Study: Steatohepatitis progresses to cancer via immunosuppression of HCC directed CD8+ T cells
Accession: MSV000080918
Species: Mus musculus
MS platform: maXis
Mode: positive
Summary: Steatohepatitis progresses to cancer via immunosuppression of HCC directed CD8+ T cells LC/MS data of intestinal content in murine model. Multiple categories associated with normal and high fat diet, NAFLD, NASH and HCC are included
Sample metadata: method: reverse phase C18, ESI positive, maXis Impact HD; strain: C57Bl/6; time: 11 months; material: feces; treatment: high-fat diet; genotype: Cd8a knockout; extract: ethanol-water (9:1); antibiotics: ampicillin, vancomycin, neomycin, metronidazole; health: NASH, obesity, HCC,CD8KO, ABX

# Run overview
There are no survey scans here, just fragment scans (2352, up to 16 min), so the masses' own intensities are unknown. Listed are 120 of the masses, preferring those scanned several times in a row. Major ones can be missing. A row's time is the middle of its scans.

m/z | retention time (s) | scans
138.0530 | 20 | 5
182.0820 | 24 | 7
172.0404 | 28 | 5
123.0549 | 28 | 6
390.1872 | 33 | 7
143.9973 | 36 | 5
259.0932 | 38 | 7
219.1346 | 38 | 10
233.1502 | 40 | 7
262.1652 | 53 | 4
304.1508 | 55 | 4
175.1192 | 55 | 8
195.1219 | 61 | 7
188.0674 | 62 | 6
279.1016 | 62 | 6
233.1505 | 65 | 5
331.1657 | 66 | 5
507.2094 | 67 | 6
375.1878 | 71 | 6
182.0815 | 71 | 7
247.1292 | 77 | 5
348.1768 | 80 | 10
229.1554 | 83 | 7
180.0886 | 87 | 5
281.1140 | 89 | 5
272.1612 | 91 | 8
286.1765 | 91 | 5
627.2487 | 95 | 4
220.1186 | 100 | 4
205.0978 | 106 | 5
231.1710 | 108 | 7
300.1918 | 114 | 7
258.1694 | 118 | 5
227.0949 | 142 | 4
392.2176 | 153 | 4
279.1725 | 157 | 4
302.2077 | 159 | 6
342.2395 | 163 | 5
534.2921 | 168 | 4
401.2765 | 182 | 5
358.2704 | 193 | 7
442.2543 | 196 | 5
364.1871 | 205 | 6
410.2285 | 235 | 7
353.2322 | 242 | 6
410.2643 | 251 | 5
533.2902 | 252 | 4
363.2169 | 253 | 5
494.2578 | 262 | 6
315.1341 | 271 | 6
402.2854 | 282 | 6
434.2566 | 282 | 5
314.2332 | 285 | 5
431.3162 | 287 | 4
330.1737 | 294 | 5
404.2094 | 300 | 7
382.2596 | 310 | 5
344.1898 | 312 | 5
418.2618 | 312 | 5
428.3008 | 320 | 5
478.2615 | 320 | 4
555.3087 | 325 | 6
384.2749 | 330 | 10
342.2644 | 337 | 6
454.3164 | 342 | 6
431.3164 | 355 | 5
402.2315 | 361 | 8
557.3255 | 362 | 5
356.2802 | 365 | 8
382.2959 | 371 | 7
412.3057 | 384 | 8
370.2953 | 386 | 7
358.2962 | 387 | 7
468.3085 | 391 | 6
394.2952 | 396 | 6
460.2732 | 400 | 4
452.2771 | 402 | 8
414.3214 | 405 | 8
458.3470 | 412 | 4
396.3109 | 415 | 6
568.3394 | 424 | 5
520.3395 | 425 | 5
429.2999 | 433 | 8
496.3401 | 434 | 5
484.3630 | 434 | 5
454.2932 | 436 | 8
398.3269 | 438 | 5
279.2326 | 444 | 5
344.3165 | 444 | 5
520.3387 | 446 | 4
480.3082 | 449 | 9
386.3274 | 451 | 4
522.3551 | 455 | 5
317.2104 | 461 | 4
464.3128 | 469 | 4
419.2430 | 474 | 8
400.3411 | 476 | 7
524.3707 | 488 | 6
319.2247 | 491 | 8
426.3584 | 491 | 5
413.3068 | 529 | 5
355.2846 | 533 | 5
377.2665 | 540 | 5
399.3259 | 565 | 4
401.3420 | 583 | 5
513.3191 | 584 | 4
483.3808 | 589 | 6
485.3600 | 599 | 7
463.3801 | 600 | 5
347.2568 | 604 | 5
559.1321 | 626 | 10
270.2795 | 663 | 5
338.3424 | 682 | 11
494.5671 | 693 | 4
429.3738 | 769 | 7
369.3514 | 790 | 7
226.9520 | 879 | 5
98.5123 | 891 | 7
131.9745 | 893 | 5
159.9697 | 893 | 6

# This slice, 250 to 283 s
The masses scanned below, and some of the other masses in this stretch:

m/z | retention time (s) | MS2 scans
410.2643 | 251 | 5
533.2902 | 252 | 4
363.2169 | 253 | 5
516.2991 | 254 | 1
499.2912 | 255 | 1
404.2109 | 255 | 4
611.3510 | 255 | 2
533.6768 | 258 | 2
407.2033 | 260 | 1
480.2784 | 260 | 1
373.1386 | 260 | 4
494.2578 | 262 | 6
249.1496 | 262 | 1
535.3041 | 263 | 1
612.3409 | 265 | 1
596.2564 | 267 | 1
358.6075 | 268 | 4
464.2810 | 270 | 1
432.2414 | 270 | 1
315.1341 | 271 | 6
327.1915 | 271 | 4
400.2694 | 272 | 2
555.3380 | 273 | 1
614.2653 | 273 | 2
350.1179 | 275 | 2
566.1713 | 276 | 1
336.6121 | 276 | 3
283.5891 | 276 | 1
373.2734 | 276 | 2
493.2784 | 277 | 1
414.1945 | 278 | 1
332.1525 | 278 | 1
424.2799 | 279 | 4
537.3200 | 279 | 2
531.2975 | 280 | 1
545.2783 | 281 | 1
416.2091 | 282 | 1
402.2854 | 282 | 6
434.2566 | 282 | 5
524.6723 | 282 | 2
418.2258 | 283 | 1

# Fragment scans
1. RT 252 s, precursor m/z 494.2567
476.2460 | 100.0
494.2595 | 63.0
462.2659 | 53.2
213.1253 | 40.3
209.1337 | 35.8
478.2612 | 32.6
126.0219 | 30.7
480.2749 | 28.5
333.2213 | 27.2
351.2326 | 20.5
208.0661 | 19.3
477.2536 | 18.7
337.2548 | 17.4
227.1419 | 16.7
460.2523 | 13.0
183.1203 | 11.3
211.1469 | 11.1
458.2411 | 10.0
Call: Precursor loses H2O to 476.2460. Assigned product ions: 476.2460 C26H38NO5S+, 227.1419 C16H19O+, 213.1253 C15H17O+, 211.1469 C16H19+, 183.1203 C11H19S+, 126.0219 C2H8NO3S+. Tentative composition C26H40NO6S+. Estimated probability 0.82. Class: Steroids and steroid derivatives.

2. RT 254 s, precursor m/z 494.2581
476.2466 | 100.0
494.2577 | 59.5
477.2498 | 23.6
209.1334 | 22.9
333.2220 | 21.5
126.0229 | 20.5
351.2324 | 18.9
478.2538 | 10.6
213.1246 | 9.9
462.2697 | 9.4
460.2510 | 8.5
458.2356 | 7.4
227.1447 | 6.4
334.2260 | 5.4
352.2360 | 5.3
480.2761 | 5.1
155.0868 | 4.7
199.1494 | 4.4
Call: Precursor loses H2O to 476.2466. Fragments: 476.2466 C26H38NO5S+, 458.2356 C26H36NO4S+, 126.0229 C2H8NO3S+. Tentative composition C26H40NO6S+. Estimated probability 0.82. Class: Steroids and steroid derivatives.

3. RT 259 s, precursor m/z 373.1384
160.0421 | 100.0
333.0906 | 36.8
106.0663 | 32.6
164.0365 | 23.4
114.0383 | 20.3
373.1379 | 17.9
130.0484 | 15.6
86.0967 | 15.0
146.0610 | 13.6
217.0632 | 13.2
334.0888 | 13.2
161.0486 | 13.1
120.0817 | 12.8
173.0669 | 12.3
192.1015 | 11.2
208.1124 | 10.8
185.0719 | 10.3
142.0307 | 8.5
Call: Fragments with one fitting formula: 86.0967 C5H12N+. Formula: undetermined. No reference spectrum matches.

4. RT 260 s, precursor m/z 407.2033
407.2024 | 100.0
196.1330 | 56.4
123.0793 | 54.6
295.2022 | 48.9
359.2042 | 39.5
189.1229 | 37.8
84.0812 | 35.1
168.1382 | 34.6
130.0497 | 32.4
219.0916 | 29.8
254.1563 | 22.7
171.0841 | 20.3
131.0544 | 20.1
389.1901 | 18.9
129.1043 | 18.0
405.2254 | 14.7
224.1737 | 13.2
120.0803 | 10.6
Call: Precursor loses H2O to 389.1901. Fragments with one fitting formula: 84.0812 C5H10N+. Commonly read as 84.0812 (lysine or pipecolate immonium), though other structures fit. Formula: undetermined. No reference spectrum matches.

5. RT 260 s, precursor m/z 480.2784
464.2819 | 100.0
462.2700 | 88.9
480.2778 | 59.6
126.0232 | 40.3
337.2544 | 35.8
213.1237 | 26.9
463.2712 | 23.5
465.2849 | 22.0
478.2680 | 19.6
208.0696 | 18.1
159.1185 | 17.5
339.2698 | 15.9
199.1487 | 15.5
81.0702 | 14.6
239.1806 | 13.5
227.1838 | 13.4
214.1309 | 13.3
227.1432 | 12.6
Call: Precursor loses H2O to 462.2700. Peaks explained: 462.2700 C26H40NO4S+, 227.1838 C14H27S+, 227.1432 C16H19O+, 199.1487 C15H19+, 126.0232 C2H8NO3S+, 81.0702 C6H9+. The ion is C26H42NO5S+. Estimated probability 1.00.

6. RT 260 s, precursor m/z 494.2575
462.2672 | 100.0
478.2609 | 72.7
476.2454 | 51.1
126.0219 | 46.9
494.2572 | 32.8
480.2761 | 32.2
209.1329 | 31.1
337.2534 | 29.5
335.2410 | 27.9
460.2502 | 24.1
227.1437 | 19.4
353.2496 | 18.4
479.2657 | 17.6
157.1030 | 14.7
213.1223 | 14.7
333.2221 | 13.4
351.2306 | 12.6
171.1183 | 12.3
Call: Precursor loses H2O to 476.2454. Fragments: 476.2454 C26H38NO5S+, 351.2306 C24H31O2+, 227.1437 C16H19O+, 209.1329 C16H17+, 157.1030 C9H17S+, 126.0219 C2H8NO3S+. The ion is C26H40NO6S+. Estimated probability 0.94. Class: Steroids and steroid derivatives.

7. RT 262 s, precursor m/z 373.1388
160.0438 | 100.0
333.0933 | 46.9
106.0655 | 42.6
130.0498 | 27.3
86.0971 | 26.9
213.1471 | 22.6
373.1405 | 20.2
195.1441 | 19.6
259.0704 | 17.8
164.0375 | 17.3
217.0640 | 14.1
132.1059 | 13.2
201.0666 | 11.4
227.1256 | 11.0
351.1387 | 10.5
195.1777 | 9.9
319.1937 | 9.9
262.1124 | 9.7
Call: Fragments with one fitting formula: 106.0655 C7H8N+, 86.0971 C5H12N+. Commonly read as 86.0971 (leucine or isoleucine immonium), though other structures fit. Formula: undetermined. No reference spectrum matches.

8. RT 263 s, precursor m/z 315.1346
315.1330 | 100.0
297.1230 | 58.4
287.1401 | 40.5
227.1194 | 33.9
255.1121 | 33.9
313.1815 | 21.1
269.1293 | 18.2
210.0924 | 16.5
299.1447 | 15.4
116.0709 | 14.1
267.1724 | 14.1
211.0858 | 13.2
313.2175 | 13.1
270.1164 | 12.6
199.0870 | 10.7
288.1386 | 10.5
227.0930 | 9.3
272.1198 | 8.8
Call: Fragment formulas: 297.1230 C17H17N2O3+, 287.1401 C16H19N2O3+, 255.1121 C15H15N2O2+, 227.1194 C14H15N2O+. Likely formula C17H18N2O4 ([M+H]+, ion C17H19N2O4+). Estimated probability 0.82.

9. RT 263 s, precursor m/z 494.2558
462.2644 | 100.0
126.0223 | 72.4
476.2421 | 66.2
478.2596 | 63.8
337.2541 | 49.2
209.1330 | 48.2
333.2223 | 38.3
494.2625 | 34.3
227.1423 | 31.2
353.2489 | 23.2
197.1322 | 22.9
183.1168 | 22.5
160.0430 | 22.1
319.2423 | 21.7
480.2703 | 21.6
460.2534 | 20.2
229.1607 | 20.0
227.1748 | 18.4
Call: Precursor loses H2O to 476.2421. Peaks explained: 476.2421 C26H38NO5S+, 209.1330 C16H17+, 126.0223 C2H8NO3S+. The ion is C26H40NO6S+. Estimated probability 0.94. Class: Steroids and steroid derivatives.

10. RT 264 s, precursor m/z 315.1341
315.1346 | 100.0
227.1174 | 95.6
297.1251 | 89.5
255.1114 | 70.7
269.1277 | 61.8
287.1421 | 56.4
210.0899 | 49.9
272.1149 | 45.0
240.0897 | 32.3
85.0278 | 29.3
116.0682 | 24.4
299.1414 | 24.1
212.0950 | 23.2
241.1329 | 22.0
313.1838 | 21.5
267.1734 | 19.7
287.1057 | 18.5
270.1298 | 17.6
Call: Precursor loses H2O to 297.1251, CH2O2 to 269.1277, C2H4O2 to 255.1114, C2H2O3 to 241.1329. Peaks explained: 297.1251 C17H17N2O3+, 269.1277 C16H17N2O2+, 255.1114 C15H15N2O2+, 227.1174 C14H15N2O+, 210.0899 C14H12NO+, 85.0278 C4H5O2+. Likely formula C17H18N2O4 ([M+H]+, ion C17H19N2O4+). Estimated probability 0.84.
Ranked candidates:
C=CC1=C(C)C(=O)NC1=Cc1[nH]c(C=O)c(CCC(=O)O)c1C as [M+H]+, p=0.19
C=CC1=C(C)C(=Cc2[nH]c(C=O)c(CCC(=O)O)c2C)NC1=O as [M+H]+, p=0.06
CCC1=C(C)C(=O)NC1=Cc1[nH]c(C(=O)O)c(CCC(=O)O)c1C as [M+H-H2O]+, p=0.05
not listed, p=0.70

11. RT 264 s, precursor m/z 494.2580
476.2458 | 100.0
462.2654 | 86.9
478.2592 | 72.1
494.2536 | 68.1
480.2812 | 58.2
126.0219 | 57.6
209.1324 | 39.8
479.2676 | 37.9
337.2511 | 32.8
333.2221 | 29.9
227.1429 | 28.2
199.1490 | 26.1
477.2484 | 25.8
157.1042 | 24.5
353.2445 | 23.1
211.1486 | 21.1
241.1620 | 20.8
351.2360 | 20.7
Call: Precursor loses H2O to 476.2458. Fragment formulas: 476.2458 C26H38NO5S+, 337.2511 C24H33O+, 209.1324 C16H17+, 126.0219 C2H8NO3S+. Tentative composition C26H40NO6S+. Estimated probability 0.82. Class: Steroids and steroid derivatives.

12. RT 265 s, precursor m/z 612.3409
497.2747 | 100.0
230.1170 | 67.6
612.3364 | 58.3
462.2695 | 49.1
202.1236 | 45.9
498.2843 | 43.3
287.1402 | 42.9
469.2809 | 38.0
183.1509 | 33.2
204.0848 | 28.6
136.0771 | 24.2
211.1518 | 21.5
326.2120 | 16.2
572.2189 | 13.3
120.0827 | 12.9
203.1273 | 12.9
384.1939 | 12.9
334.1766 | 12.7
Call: Likely formula C32H45N5O7 ([M+H]+, ion C32H46N5O7+). This scan alone may not settle the call. Estimated probability 0.84.

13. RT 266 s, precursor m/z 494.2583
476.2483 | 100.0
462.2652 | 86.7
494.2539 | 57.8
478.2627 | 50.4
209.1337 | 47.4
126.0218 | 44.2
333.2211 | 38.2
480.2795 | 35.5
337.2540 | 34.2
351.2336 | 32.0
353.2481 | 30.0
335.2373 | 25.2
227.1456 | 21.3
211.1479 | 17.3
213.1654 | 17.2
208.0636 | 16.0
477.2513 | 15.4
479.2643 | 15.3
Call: Precursor loses H2O to 476.2483. Assigned product ions: 476.2483 C26H38NO5S+, 227.1456 C13H23OS+, 126.0218 C2H8NO3S+. Tentative composition C26H40NO6S+. Estimated probability 0.82. Class: Steroids and steroid derivatives.

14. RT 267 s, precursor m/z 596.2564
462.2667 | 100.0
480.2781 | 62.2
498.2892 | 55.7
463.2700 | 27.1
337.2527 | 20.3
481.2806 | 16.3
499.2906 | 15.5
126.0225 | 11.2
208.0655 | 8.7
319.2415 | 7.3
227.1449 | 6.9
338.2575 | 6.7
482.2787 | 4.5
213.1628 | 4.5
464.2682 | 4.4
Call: Fragment formulas: 498.2892 C26H44NO6S+, 319.2415 C24H31+, 208.0655 C7H14NO4S+, 126.0225 C2H8NO3S+. [M+H]+ of C26H45NO10S2; a weak lead is 3-Sulfocholyltaurine, CC(CCC(=O)NCCS(=O)(=O)O)C1CCC2C3C(O)CC4CC(OS(=O)(=O)O)CCC4(C)C3CC(O)C12C or something close to it. Estimated probability 0.52. Class: Steroids and steroid derivatives.
Ranked candidates for C26H45NO10S2 [M+H]+:
3-Sulfocholyltaurine, CC(CCC(=O)NCCS(=O)(=O)O)C1CCC2C3C(O)CC4CC(OS(=O)(=O)O)CCC4(C)C3CC(O)C12C, p=0.32
CC(CCC(=O)NCCS(=O)(=O)O)C1CCC2C3C(OS(=O)(=O)O)CC4CC(O)CCC4(C)C3CC(O)C12C, p=0.07
CC(CCC(=O)NCCS(=O)(=O)O)C1CCC2C3C(OS(=O)(=O)O)C(O)C4CC(O)CCC4(C)C3CCC12C, p=0.03
not listed, p=0.58

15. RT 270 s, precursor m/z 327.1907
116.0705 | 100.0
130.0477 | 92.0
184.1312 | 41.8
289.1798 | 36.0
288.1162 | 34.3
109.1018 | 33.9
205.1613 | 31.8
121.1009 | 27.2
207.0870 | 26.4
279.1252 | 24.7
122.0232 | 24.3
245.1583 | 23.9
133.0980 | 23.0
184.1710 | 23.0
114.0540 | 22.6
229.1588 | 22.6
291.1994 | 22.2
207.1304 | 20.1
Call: Fragments with one fitting formula: 116.0705 C5H10NO2+, 109.1018 C8H13+. Formula: undetermined. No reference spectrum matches.

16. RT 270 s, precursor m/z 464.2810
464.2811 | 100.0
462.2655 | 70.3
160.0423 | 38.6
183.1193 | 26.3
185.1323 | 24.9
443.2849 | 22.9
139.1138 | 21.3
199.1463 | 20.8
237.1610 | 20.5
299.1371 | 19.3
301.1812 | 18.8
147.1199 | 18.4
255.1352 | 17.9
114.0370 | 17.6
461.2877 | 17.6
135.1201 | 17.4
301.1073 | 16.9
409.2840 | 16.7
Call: Tentative composition C26H42NO4S+. This scan alone may not settle the call.

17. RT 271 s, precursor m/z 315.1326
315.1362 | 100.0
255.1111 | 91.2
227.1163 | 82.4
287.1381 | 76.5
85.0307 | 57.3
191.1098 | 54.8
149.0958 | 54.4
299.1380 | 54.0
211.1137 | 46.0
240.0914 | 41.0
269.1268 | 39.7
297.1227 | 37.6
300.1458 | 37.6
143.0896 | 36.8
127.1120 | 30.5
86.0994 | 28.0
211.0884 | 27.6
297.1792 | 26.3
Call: Precursor loses H2O to 297.1227, CO to 287.1381, CH2O2 to 269.1268, C2H4O2 to 255.1111. Peaks explained: 287.1381 C16H19N2O3+, 255.1111 C15H15N2O2+, 227.1163 C14H15N2O+. Likely formula C17H18N2O4 ([M+H]+, ion C17H19N2O4+). Estimated probability 0.78.

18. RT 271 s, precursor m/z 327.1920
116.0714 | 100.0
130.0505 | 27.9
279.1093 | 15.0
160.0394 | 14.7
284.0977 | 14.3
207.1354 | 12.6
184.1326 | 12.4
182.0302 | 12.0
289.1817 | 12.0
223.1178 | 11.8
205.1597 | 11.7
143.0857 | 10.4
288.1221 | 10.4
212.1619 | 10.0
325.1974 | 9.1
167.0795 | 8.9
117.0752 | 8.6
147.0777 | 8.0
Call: Likely formula C16H26N2O5 ([M+H]+, ion C16H27N2O5+). This scan alone may not settle the call. Estimated probability 0.74.

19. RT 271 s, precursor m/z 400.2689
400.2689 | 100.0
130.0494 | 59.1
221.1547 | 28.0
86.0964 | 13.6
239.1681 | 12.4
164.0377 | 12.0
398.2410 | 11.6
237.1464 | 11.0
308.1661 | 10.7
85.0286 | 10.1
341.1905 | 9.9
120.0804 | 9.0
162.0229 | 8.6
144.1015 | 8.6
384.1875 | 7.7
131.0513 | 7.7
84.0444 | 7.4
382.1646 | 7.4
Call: Tentative composition C21H38NO6+. This scan alone may not settle the call. Estimated probability 0.80.

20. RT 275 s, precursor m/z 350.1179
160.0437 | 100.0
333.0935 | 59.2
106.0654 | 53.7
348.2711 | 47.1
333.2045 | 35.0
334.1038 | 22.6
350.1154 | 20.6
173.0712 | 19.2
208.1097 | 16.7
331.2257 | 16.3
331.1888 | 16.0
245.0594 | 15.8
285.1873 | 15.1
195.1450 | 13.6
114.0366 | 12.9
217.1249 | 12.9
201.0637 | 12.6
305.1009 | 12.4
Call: Precursor loses NH3 to 333.0935. Assigned ions: 333.0935 C16H17N2O4S+, 160.0437 C6H10NO2S+. [M+H]+ of C16H19N3O4S; a weak lead is Ampicillin, CC1(C)SC2C(NC(=O)C(N)c3ccccc3)C(=O)N2C1C(=O)O or something close to it. Estimated probability 0.61.

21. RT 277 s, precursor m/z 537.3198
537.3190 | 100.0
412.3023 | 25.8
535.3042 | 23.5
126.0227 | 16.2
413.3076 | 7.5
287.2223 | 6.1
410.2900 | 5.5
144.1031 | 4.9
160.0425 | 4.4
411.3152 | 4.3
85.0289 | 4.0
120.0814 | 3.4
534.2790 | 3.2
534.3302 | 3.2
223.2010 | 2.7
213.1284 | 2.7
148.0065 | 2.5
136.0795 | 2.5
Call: Likely formula C25H48N2O8S ([M+H]+, ion C25H49N2O8S+). Estimated probability 0.83. Class: Fatty Acyls. This scan alone may not settle the call.
Ranked candidates for C25H48N2O8S [M+H]+:
C[N+](C)(C)CC(CC(=O)[O-])OC(=O)CCCCCCCCCCCCCCC(=O)NCCS(=O)(=O)O (in silico), p=0.18
not listed, p=0.82

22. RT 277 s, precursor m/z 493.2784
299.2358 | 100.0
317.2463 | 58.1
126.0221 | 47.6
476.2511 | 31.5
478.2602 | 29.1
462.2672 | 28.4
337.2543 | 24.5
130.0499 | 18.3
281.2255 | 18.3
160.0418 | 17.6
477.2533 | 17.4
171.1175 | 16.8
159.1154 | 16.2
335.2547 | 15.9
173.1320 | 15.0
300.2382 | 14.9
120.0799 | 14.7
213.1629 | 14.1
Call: Precursor loses NH3 to 476.2511, C6H8O6 to 317.2463. Candidate ion formulas, none certain: C28H37N4O4+, score 0.25. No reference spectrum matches.

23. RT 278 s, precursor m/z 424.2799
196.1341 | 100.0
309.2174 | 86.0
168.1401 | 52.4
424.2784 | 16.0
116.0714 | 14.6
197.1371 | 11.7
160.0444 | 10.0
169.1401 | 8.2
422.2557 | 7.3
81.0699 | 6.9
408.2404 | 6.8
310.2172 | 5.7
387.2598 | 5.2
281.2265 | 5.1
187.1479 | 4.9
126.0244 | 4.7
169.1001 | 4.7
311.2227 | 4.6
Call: Peaks explained: 309.2174 C17H29N2O3+, 196.1341 C11H18NO2+, 116.0714 C5H10NO2+. Likely formula C22H37N3O5 ([M+H]+, ion C22H38N3O5+). Estimated probability 0.93.

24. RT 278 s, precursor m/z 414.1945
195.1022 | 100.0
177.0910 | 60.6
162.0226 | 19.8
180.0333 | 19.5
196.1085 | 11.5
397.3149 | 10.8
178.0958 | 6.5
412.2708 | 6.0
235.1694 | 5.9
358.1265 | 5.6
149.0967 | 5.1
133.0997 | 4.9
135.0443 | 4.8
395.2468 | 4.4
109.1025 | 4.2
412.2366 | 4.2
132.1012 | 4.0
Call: Candidate ion formulas, none certain: C20H32NO6S+, score 0.29. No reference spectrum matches.

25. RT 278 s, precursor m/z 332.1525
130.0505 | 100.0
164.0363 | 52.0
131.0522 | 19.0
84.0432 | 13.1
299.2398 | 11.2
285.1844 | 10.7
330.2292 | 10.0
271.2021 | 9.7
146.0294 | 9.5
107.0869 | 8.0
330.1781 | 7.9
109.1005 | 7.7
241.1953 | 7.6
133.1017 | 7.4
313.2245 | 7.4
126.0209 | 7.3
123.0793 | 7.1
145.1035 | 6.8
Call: Fragment formulas: 164.0363 C5H10NO3S+, 133.1017 C10H13+, 130.0505 C5H8NO3+, 109.1005 C8H13+, 107.0869 C8H11+, 84.0432 C4H6NO+. Tentative composition C15H26NO5S+. Estimated probability 0.56.

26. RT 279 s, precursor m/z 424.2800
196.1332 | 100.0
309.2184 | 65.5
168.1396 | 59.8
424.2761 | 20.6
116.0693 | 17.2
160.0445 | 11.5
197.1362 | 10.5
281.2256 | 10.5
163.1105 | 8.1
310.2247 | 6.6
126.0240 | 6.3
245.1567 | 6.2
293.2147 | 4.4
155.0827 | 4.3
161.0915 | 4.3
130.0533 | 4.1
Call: Fragment formulas: 309.2184 C17H29N2O3+, 281.2256 C21H29+, 196.1332 C11H18NO2+, 168.1396 C10H18NO+, 155.0827 C7H11N2O2+, 116.0693 C5H10NO2+. Likely formula C22H37N3O5 ([M+H]+, ion C22H38N3O5+). Estimated probability 0.92.

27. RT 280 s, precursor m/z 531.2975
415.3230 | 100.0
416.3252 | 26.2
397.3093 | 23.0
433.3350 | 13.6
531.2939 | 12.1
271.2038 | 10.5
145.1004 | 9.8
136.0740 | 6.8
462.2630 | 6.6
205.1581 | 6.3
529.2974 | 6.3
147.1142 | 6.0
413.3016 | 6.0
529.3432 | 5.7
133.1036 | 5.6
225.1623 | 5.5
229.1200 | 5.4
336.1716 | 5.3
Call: Assigned product ions: 433.3350 C27H45O4+, 415.3230 C24H47O3S+, 397.3093 C24H45O2S+. Likely formula C27H46O8S ([M+H]+, ion C27H47O8S+). Estimated probability 0.72. Class: Steroids and steroid derivatives.
Ranked candidates for C27H48O9S [M+H-H2O]+:
5beta-scymnol sulfate, CC(CCC(O)C(CO)COS(=O)(=O)O)C1CCC2C3C(O)CC4CC(O)CCC4(C)C3CC(O)C12C, p=0.14
not listed, p=0.86

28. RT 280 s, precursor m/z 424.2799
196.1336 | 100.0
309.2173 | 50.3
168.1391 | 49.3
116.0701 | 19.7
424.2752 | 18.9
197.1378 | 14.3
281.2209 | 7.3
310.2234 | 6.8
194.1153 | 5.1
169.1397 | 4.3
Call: Likely formula C22H37N3O5 ([M+H]+, ion C22H38N3O5+). Estimated probability 0.94.

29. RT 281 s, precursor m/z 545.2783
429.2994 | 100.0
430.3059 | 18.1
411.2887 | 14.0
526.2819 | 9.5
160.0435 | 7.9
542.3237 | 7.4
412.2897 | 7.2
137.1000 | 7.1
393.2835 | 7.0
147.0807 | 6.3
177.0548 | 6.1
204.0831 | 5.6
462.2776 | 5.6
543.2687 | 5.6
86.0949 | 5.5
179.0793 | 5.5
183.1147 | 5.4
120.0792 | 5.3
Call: Assigned ions: 429.2994 C24H45O4S+, 411.2887 C24H43O3S+, 147.0807 C10H11O+. Tentative composition C27H45O9S+. Estimated probability 0.61.

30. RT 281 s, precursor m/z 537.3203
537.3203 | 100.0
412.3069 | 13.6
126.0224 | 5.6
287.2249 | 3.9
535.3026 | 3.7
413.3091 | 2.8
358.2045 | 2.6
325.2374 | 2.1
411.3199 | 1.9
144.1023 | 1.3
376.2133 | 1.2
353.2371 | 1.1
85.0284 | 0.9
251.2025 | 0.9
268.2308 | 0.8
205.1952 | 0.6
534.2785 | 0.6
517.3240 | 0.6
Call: Fragments: 412.3069 C23H42NO5+, 358.2045 C18H32NO4S+, 126.0224 C2H8NO3S+. Likely formula C25H48N2O8S ([M+H]+, ion C25H49N2O8S+). Estimated probability 0.95. Class: Fatty Acyls.
Ranked candidates for C25H48N2O8S [M+H]+:
C[N+](C)(C)CC(CC(=O)[O-])OC(=O)CCCCCCCCCCCCCCC(=O)NCCS(=O)(=O)O (in silico), p=0.19
not listed, p=0.81

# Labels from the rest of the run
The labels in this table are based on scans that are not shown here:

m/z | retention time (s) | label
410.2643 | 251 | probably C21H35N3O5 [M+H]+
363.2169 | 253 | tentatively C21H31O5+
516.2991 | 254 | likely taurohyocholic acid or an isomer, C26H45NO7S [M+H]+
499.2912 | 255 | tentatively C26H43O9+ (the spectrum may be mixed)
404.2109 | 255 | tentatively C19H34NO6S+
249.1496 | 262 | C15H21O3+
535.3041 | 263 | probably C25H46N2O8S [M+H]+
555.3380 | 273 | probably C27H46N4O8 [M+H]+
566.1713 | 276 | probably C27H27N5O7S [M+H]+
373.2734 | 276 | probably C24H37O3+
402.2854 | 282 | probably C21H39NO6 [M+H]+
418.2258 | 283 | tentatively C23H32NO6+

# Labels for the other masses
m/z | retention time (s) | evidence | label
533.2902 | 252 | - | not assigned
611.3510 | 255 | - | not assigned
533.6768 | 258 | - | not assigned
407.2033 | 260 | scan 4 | not assigned
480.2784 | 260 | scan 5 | C26H42NO5S+
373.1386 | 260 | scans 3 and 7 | not assigned
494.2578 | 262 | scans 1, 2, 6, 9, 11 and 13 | tentatively C26H40NO6S+
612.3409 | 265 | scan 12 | probably C32H45N5O7 [M+H]+
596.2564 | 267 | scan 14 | tentatively 3-Sulfocholyltaurine or an isomer, C26H45NO10S2 [M+H]+
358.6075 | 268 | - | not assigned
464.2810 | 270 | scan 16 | tentatively C26H42NO4S+
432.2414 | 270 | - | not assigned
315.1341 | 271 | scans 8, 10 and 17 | probably C17H18N2O4 [M+H]+
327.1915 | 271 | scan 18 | probably C16H26N2O5 [M+H]+
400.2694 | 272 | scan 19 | tentatively C21H38NO6+
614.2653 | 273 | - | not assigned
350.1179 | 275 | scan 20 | tentatively Ampicillin or an isomer, C16H19N3O4S [M+H]+
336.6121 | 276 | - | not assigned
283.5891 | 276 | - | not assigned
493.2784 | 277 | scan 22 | not assigned
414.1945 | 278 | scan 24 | not assigned
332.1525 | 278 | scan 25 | tentatively C15H26NO5S+
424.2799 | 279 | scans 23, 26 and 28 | probably C22H37N3O5 [M+H]+
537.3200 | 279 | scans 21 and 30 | probably C25H48N2O8S [M+H]+
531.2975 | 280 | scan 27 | probably C27H46O8S [M+H]+
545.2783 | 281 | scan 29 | tentatively C27H45O9S+
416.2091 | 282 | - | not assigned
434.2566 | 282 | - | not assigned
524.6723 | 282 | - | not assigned